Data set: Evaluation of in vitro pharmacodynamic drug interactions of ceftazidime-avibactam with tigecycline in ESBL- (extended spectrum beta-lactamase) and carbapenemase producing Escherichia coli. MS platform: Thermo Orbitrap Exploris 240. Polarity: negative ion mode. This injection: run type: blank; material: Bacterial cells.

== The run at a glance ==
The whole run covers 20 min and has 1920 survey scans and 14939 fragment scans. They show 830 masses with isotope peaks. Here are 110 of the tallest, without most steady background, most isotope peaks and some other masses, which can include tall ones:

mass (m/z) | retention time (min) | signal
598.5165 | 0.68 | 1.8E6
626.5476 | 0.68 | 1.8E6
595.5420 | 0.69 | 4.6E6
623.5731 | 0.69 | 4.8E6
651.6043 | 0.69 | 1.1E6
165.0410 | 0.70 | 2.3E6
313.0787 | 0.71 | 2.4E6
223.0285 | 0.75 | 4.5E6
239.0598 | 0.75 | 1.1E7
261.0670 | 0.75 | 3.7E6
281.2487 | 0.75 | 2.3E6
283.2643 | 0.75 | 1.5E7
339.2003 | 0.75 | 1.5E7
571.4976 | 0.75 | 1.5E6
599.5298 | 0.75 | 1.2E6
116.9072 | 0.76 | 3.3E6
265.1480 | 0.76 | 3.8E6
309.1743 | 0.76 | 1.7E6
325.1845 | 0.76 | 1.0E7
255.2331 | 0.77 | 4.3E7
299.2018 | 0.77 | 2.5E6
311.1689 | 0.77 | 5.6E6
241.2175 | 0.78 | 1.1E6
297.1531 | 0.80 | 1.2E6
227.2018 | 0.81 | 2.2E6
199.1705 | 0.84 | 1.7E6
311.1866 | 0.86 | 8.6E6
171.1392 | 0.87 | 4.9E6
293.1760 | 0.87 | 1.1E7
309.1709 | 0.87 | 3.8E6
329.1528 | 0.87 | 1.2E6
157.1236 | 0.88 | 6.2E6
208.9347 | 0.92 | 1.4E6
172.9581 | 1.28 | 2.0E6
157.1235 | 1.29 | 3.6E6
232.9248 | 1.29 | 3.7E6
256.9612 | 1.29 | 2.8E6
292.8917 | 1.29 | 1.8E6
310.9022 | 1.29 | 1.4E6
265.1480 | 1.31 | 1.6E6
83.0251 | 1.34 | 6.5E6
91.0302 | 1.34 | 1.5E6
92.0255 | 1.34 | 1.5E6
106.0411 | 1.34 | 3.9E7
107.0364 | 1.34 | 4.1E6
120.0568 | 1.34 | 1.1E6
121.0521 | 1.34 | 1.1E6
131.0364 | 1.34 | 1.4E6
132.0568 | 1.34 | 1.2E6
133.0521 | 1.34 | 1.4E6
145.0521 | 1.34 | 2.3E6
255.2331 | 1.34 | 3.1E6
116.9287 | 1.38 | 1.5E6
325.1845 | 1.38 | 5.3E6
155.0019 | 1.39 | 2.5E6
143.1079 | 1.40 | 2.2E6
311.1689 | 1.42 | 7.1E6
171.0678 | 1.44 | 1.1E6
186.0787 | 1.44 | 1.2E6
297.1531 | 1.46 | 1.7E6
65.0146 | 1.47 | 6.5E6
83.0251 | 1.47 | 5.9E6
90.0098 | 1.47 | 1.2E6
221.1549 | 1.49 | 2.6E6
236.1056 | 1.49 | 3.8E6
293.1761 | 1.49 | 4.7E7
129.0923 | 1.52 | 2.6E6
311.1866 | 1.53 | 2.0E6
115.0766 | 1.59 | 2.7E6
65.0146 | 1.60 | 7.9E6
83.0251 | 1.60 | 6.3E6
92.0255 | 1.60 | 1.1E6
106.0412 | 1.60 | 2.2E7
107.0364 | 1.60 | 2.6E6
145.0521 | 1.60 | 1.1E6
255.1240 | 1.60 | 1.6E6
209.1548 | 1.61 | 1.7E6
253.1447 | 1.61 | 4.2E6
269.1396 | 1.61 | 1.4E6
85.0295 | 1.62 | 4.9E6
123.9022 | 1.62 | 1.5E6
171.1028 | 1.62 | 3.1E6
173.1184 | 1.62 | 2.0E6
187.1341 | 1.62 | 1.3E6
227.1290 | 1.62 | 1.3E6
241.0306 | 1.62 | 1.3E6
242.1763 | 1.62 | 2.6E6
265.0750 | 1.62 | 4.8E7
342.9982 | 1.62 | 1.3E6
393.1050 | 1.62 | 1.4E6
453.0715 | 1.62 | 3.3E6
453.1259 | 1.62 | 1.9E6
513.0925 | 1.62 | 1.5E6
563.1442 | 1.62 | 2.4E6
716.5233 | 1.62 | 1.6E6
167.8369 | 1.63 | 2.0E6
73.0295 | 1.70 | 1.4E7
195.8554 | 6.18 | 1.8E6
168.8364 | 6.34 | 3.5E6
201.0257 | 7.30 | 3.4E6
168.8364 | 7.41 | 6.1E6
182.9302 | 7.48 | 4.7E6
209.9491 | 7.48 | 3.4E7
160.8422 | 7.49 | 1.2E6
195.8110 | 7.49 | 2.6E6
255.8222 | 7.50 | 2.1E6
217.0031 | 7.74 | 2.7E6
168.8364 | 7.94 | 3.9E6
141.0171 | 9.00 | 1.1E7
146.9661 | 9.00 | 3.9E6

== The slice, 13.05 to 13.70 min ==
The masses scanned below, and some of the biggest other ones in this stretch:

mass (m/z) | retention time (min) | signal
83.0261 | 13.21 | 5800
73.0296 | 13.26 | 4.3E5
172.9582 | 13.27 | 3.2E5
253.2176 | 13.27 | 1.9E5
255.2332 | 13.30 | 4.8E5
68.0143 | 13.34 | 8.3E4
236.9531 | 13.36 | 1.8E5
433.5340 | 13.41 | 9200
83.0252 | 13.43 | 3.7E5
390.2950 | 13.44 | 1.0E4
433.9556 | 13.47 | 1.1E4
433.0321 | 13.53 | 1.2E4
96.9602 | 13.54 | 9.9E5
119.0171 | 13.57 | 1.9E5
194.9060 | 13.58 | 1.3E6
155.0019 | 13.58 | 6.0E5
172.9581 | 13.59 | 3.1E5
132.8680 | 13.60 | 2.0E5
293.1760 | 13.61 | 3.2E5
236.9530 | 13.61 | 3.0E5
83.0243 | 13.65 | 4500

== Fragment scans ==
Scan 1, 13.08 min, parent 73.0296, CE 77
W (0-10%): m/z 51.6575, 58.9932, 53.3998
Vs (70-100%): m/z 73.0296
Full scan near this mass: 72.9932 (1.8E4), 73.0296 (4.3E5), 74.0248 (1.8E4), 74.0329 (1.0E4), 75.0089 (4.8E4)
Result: Ion formula C3H5O2-; adduct and structure open. A better scan would help confirm this.

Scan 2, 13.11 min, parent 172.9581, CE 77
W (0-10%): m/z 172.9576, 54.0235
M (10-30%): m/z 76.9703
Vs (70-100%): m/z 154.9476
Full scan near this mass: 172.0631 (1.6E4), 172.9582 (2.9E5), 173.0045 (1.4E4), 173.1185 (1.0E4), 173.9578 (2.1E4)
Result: Tentative composition C2H5O5S2-. A better scan would help confirm this.
Fragment ions:
  m/z 76.9703 CHO2S- loss of CH4O3S
  m/z 154.9476 C2H3O4S2- loss of H2O
  m/z 172.9576 precursor

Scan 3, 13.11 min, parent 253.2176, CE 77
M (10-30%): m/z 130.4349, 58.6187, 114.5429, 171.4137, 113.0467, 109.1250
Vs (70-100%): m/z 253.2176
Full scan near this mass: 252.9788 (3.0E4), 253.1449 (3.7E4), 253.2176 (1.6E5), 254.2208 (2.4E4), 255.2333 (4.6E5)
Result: Ion formula C16H29O2-; adduct and structure open. A better scan would help confirm this.

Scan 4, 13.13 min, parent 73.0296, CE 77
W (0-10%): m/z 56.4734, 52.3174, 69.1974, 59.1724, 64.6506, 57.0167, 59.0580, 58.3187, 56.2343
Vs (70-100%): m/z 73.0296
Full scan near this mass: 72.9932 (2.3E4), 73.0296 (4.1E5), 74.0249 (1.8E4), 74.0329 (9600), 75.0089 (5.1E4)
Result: Ion formula C3H5O2-; adduct and structure open. A better scan would help confirm this.

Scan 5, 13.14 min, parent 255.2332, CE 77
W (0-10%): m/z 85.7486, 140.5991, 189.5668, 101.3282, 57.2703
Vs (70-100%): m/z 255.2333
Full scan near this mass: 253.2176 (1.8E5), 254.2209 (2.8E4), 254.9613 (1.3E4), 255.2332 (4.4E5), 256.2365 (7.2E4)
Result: Ion formula C16H31O2-; adduct and structure open. A better scan would help confirm this.

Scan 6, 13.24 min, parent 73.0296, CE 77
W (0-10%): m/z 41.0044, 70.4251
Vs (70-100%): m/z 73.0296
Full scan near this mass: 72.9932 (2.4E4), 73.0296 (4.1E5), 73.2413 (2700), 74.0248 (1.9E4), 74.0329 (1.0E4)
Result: Ion formula C3H5O2-; adduct and structure open. A better scan would help confirm this.

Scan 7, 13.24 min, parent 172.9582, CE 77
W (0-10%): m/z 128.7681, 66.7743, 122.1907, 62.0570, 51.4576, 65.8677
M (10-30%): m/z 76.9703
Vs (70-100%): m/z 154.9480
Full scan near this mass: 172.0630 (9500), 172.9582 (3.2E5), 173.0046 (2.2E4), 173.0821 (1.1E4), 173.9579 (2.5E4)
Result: Tentative composition C2H5O5S2-. A better scan would help confirm this.
Fragment ions:
  m/z 76.9703 CHO2S- loss of CH4O3S
  m/z 154.9480 C2H3O4S2- loss of H2O

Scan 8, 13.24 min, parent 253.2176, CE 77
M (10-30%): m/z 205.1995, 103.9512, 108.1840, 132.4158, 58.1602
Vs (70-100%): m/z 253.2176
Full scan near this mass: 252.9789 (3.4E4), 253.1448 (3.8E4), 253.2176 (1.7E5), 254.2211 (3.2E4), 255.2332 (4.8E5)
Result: Ion formula C16H29O2-; adduct and structure open. A better scan would help confirm this.

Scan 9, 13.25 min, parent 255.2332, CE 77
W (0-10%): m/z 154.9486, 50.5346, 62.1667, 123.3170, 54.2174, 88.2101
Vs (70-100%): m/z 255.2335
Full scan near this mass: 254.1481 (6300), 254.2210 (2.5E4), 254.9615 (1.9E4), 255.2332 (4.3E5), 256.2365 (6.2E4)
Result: Ion formula C16H31O2-; adduct and structure open. A better scan would help confirm this.

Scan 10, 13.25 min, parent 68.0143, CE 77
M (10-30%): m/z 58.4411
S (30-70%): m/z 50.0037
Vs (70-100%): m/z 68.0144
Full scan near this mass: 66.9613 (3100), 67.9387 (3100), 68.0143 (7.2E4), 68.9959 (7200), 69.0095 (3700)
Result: C3H2NO-; most likely C3H3NO as [M-H]-. No structure assigned. A better scan would help confirm this.
Fragment ions:
  m/z 50.0037 C3N- loss of H2O
  m/z 68.0144 precursor

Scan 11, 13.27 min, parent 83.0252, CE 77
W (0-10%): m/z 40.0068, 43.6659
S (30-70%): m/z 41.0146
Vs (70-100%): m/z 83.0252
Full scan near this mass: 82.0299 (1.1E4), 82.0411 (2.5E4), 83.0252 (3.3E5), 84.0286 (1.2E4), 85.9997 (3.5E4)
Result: C3H3N2O-; most likely C3H4N2O as [M-H]-. No structure assigned.
Chance of each structure for C3H4N2O [M-H]-:
  0.45 N-cyanoacetamide, CC(=O)NC#N
  0.55 something else

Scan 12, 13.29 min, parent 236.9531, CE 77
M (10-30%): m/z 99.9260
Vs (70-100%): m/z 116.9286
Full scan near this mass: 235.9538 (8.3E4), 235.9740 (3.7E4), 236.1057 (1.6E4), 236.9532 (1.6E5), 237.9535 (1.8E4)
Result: Reads as inorganic or metal-containing ion. A better scan would help confirm this.

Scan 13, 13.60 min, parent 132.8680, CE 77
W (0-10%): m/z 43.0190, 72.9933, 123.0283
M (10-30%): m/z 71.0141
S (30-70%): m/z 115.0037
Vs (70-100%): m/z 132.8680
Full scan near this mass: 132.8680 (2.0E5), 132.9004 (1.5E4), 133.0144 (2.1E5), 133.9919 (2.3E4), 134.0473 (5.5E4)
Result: Unknown. The spectrum may be mixed.

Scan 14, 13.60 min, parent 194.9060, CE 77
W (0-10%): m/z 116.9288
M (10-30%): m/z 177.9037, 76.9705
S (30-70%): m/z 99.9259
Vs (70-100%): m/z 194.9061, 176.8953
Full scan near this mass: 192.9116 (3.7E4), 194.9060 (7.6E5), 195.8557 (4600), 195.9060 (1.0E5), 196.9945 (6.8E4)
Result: Reads as inorganic or metal-containing ion.

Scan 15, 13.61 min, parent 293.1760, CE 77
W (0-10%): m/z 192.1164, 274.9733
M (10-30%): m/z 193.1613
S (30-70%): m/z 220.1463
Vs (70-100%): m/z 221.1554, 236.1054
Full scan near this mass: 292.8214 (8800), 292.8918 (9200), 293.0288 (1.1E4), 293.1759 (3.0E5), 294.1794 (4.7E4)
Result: Likely CC(C)(C)C1=CC(O)(CCC(=O)O)C=C(C(C)(C)C)C1=O or a close isomer (C17H26O4, [M-H]-). Likely class: Prenol lipids.
Chance of each structure for C17H26O4 [M-H]-:
  0.43 CC(C)(C)C1=CC(O)(CCC(=O)O)C=C(C(C)(C)C)C1=O
  0.57 something else
Fragment ions:
  m/z 220.1463 C14H20O2-•
  m/z 221.1554 C14H21O2- loss of C3H4O2
  m/z 236.1054 C13H16O4-•

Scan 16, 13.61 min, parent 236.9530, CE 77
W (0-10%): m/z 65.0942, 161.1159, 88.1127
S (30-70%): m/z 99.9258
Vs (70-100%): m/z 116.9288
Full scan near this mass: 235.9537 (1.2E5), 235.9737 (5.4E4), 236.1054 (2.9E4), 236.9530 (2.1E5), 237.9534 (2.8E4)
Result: Reads as inorganic or metal-containing ion.

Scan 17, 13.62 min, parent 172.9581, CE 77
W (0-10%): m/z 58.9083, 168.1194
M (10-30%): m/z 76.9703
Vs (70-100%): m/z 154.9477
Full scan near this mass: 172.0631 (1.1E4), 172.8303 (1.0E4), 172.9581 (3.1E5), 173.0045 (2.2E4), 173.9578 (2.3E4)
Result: Tentative composition C2H5O5S2-. A better scan would help confirm this.
Fragment ions:
  m/z 76.9703 CHO2S- loss of CH4O3S
  m/z 154.9477 C2H3O4S2- loss of H2O

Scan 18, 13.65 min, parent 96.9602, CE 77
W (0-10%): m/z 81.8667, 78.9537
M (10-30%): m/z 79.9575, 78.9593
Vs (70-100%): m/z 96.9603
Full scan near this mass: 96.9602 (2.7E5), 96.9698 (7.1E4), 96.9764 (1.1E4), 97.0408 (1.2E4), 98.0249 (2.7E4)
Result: Reads as inorganic or metal-containing ion.

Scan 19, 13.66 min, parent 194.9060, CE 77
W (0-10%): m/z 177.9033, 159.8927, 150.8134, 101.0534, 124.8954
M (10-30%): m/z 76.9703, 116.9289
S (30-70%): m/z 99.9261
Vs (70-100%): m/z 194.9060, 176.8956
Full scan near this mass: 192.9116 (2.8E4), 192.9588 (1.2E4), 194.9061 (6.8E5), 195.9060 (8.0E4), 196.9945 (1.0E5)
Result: Reads as inorganic or metal-containing ion.

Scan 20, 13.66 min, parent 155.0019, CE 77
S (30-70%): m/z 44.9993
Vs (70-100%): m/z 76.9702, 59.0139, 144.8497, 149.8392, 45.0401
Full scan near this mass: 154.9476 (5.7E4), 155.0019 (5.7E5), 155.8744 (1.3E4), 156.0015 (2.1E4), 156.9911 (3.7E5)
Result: Tentative composition C3H7O5S-. A better scan would help confirm this.

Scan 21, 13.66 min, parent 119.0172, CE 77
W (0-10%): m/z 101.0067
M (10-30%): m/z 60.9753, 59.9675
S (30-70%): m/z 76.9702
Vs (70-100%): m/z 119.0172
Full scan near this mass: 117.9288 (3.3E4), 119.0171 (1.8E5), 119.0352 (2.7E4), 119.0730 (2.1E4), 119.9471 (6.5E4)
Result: Tentative composition C4H7O2S-. Likely class: Sulfonyls.
Fragment ions:
  m/z 60.9753 CHOS- loss of C3H6O
  m/z 76.9702 CHO2S- loss of C3H6
  m/z 101.0067 C4H5OS- loss of H2O
  m/z 119.0172 precursor

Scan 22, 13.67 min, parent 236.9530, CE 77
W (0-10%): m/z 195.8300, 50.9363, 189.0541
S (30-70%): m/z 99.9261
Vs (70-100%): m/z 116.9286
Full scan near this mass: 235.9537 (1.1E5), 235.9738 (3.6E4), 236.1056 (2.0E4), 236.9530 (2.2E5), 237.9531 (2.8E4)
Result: Reads as inorganic or metal-containing ion. A better scan would help confirm this.

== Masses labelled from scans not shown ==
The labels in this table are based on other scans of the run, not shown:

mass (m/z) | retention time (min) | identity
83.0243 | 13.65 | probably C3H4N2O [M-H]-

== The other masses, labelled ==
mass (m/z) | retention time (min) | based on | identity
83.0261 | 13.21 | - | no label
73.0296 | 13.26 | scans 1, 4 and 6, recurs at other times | probably C3H5O2- (perhaps background, or a peak's tail)
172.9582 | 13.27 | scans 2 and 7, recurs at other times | tentatively C2H5O5S2- (perhaps background, or a peak's tail)
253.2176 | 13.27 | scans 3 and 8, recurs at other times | probably C16H29O2- (perhaps background, or a peak's tail)
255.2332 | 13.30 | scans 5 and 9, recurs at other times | probably C16H31O2- (perhaps background, or a peak's tail)
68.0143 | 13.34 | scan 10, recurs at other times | probably C3H3NO [M-H]- (perhaps background, or a peak's tail)
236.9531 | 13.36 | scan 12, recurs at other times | probably an inorganic or metal-containing ion (perhaps background, or a peak's tail)
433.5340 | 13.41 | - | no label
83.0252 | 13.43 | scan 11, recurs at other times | probably C3H4N2O [M-H]- (perhaps background, or a peak's tail)
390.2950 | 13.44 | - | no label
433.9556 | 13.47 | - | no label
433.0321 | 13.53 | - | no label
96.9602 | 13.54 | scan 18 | probably an inorganic or metal-containing ion
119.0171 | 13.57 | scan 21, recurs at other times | tentatively C4H7O2S- (perhaps background, or a peak's tail)
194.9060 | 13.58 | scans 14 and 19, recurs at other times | probably an inorganic or metal-containing ion (perhaps background, or a peak's tail)
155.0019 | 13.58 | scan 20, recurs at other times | tentatively C3H7O5S- (perhaps background, or a peak's tail)
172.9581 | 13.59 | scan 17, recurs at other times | tentatively C2H5O5S2- (perhaps background, or a peak's tail)
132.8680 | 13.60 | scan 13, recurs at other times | no label (perhaps background, or a peak's tail)
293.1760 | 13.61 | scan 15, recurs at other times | likely CC(C)(C)C1=CC(O)(CCC(=O)O)C=C(C(C)(C)C)C1=O or an isomer, C17H26O4 [M-H]-, usually a lab contaminant (perhaps background, or a peak's tail)
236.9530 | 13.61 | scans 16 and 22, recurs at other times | probably an inorganic or metal-containing ion (perhaps background, or a peak's tail)